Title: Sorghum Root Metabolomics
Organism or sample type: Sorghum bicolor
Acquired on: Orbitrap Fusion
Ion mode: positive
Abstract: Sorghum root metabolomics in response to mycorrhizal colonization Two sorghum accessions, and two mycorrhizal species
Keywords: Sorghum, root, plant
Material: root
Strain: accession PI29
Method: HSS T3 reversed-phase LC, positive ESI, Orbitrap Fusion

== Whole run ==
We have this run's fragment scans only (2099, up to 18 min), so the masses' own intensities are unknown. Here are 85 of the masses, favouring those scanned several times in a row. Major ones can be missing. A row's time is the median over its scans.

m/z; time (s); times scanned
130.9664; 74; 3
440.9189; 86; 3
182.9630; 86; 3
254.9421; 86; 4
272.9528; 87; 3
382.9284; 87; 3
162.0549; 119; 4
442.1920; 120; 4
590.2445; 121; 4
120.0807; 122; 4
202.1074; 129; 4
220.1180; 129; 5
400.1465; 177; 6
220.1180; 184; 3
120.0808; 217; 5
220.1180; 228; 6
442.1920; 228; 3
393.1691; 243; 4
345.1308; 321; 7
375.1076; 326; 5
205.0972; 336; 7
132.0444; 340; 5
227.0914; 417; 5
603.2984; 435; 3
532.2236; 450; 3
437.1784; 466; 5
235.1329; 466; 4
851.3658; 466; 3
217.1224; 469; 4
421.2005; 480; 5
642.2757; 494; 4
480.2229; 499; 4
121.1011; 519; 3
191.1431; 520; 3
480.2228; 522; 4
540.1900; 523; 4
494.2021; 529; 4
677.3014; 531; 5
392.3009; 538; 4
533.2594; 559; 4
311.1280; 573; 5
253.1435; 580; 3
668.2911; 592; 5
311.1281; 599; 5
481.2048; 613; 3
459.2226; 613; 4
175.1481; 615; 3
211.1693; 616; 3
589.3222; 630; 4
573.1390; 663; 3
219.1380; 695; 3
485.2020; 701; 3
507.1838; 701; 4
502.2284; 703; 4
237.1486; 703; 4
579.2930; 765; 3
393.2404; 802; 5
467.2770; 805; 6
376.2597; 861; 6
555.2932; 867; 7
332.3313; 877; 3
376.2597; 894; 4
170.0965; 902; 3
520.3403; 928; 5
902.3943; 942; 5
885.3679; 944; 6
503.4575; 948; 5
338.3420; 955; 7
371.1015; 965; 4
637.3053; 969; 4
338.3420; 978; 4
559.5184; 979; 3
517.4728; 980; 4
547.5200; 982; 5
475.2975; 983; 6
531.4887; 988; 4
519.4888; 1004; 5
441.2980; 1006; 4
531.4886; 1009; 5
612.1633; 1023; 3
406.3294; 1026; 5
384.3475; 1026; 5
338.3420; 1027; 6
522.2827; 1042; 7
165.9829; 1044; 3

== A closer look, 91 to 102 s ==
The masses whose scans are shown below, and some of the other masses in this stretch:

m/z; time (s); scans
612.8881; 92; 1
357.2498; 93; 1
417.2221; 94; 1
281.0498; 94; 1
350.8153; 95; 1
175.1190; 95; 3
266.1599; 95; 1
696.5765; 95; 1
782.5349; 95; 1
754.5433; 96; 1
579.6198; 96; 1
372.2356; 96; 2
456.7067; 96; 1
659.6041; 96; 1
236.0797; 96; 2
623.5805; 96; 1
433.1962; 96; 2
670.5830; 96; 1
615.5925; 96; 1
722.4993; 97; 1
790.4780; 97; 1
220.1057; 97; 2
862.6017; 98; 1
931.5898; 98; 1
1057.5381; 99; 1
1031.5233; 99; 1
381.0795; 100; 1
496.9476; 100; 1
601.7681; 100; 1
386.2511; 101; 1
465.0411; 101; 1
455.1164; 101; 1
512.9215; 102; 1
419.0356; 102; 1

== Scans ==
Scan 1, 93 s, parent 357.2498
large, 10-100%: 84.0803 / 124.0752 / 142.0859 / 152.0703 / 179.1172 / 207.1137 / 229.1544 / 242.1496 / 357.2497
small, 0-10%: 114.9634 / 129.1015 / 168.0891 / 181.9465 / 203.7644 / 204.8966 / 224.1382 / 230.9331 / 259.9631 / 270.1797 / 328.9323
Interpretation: Formula candidates: C17H33N4O4+, score 0.71. The first would be C17H32N4O4 as [M+H]+. Under C17H33N4O4+: assigned ions: 270.1797 C13H24N3O3+, 242.1496 C11H20N3O3+, 229.1544 C11H21N2O3+, 224.1382 C11H18N3O2+, 179.1172 C10H15N2O+, 152.0703 C8H10NO2+, 142.0859 C7H12NO2+, 129.1015 C6H13N2O+, 124.0752 C7H10NO+, 84.0803 C5H10N+.

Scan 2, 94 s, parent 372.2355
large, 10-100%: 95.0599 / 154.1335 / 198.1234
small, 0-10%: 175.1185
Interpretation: Low-mass fragments fit 154.1335 C8H16N3+, 95.0599 C5H7N2+. Formula candidates: C15H30N7O4+, score 0.08.

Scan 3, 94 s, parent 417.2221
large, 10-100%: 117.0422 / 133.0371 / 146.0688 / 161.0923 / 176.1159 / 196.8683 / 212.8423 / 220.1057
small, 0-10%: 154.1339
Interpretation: Best ion formula, uncertain: C18H30N6NaO4+.
Fragment ions: m/z 176.1159 C8H15N3Na+; m/z 146.0688 C6H9N3Na+; m/z 133.0371 C5H6N2NaO+; m/z 117.0422 C5H6N2Na+

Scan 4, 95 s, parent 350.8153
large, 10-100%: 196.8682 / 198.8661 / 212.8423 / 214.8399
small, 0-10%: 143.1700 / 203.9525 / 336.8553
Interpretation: Likely inorganic or metal-containing ion.

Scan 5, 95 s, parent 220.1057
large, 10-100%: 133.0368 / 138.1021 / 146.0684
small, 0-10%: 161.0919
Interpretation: Tentatively Hercynine, C[N+](C)(C)C(Cc1cnc[nH]1)C(=O)[O-] (C9H15N3O2, [M+Na]+). Likely class: Carboxylic acids and derivatives.
Structure candidates for C9H15N3O2 [M+Na]+, most likely first: Hercynine, C[N+](C)(C)C(Cc1cnc[nH]1)C(=O)[O-], p=0.57; something else, p=0.43
Fragment ions: m/z 146.0684 C6H9N3Na+ (C3H6O2 lost); m/z 138.1021 C7H12N3+ (C2H3NaO2 lost); m/z 133.0368 C5H6N2NaO+ (C4H9NO lost)

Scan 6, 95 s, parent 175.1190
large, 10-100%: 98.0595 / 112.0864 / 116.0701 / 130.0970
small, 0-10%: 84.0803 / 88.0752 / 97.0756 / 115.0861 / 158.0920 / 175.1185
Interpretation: Best structure, with high confidence: Arginine, NC(N)=NCCCC(N)C(=O)O (C6H14N4O2, [M+H]+).
Structure candidates for C6H14N4O2 [M+H]+, most likely first: Arginine, NC(N)=NCCCC(N)C(=O)O, p=0.91; something else, p=0.09
Fragment ions: m/z 175.1185 C6H15N4O2+ (precursor); m/z 158.0920 C6H12N3O2+ (NH3 lost); m/z 130.0970 C5H12N3O+ (CH3NO lost); m/z 116.0701 C5H10NO2+ (piece *CCCC(N)C(=O)O); m/z 112.0864 C5H10N3+ (CH5NO2 lost); m/z 98.0595 C5H8NO+ (CH7N3O lost); m/z 97.0756 C5H9N2+ (CH6N2O2 lost); m/z 88.0752 C4H10NO+ (C2H5N3O lost); m/z 84.0803 C5H10N+ (CH5N3O2 lost)

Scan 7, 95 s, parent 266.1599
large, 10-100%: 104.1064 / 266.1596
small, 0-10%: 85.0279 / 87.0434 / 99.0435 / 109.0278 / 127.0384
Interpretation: The ion is C11H24NO6+. Likely class: Organooxygen compounds.
Fragment ions: m/z 266.1596 C11H24NO6+ (precursor); m/z 127.0384 C6H7O3+; m/z 104.1064 C5H14NO+ (C6H10O5 lost); m/z 99.0435 C5H7O2+; m/z 87.0434 C4H7O2+ (C7H17NO4 lost); m/z 85.0279 C4H5O2+

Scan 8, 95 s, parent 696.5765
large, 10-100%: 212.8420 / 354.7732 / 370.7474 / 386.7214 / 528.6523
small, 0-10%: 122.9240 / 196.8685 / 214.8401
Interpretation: Likely inorganic or metal-containing ion.

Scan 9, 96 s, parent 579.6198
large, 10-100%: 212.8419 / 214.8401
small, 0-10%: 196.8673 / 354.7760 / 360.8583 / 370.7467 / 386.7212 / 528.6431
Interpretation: Likely inorganic or metal-containing ion.

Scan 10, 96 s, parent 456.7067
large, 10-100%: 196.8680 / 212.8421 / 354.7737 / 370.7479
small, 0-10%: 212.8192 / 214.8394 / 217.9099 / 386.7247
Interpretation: Likely inorganic or metal-containing ion.

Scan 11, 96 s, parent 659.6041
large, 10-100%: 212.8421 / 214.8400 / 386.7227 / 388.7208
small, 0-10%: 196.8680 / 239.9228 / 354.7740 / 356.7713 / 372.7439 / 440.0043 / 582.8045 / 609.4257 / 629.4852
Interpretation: Likely inorganic or metal-containing ion.

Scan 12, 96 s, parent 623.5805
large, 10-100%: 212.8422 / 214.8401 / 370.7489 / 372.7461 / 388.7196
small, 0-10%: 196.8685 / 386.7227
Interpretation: Likely inorganic or metal-containing ion.

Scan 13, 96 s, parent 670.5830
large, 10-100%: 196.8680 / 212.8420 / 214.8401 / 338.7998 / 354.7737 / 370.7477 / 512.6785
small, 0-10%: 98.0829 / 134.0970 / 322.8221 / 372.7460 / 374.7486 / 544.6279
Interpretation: Likely inorganic or metal-containing ion.

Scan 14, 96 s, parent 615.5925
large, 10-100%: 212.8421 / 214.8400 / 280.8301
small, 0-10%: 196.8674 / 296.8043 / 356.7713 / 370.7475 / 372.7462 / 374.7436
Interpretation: Likely inorganic or metal-containing ion.

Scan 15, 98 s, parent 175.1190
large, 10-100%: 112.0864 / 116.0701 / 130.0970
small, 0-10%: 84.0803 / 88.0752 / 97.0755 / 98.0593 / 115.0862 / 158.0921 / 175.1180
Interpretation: Best structure, with high confidence: Arginine, NC(N)=NCCCC(N)C(=O)O (C6H14N4O2, [M+H]+). Likely class: Carboxylic acids and derivatives.
Structure candidates for C6H14N4O2 [M+H]+, most likely first: Arginine, NC(N)=NCCCC(N)C(=O)O, p=0.91; something else, p=0.09
Fragment ions: m/z 175.1180 C6H15N4O2+ (precursor); m/z 158.0921 C6H12N3O2+ (NH3 lost); m/z 130.0970 C5H12N3O+ (CH3NO lost); m/z 116.0701 C5H10NO2+ (piece *CCCC(N)C(=O)O); m/z 115.0862 C5H11N2O+ (CH4N2O lost); m/z 112.0864 C5H10N3+ (CH5NO2 lost); m/z 98.0593 C5H8NO+ (CH7N3O lost); m/z 97.0755 C5H9N2+ (CH6N2O2 lost); m/z 88.0752 C4H10NO+ (C2H5N3O lost); m/z 84.0803 C5H10N+ (CH5N3O2 lost)

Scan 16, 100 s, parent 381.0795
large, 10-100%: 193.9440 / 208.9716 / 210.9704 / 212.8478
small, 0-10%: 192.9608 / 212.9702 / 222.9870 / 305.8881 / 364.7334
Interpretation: Likely inorganic or metal-containing ion.

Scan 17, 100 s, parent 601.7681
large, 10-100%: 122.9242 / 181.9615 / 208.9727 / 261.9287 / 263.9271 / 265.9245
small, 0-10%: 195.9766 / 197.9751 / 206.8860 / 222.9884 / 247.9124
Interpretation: Likely inorganic or metal-containing ion.

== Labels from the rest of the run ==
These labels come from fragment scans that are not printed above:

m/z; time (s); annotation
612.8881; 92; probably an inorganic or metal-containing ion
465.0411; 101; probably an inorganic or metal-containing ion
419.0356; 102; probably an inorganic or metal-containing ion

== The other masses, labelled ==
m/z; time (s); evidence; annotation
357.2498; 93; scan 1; unassigned
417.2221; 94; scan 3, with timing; probably [2M+Na]+ of the molecule that gives 220.1057 (tentatively Hercynine)
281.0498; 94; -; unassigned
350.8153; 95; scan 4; probably an inorganic or metal-containing ion
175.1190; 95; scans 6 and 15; Arginine, C6H14N4O2 [M+H]+
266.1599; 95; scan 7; C11H24NO6+
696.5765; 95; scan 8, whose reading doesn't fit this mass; unassigned
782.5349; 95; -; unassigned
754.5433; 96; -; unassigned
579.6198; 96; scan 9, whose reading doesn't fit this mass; unassigned
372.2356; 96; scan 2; unassigned
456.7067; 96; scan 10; probably an inorganic or metal-containing ion
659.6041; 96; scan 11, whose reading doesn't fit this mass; unassigned
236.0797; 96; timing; probably [M+K]+ of the molecule that gives 220.1057 (tentatively Hercynine)
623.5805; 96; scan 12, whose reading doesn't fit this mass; unassigned
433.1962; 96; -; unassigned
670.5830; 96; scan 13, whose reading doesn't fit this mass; unassigned
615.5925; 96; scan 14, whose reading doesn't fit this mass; unassigned
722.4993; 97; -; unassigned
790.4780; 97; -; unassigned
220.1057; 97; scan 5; tentatively Hercynine, C9H15N3O2 [M+Na]+
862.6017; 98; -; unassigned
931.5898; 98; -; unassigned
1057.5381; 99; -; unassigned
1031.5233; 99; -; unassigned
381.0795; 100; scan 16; probably an inorganic or metal-containing ion
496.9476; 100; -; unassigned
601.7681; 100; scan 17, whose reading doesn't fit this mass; unassigned
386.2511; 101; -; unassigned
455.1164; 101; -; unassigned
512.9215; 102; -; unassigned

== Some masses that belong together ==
- At 97 s, 3 masses probably come from one molecule, tentatively Hercynine (C9H15N3O2): 220.1057 [M+Na]+, 236.0797 [M+K]+ and 417.2221 [2M+Na]+.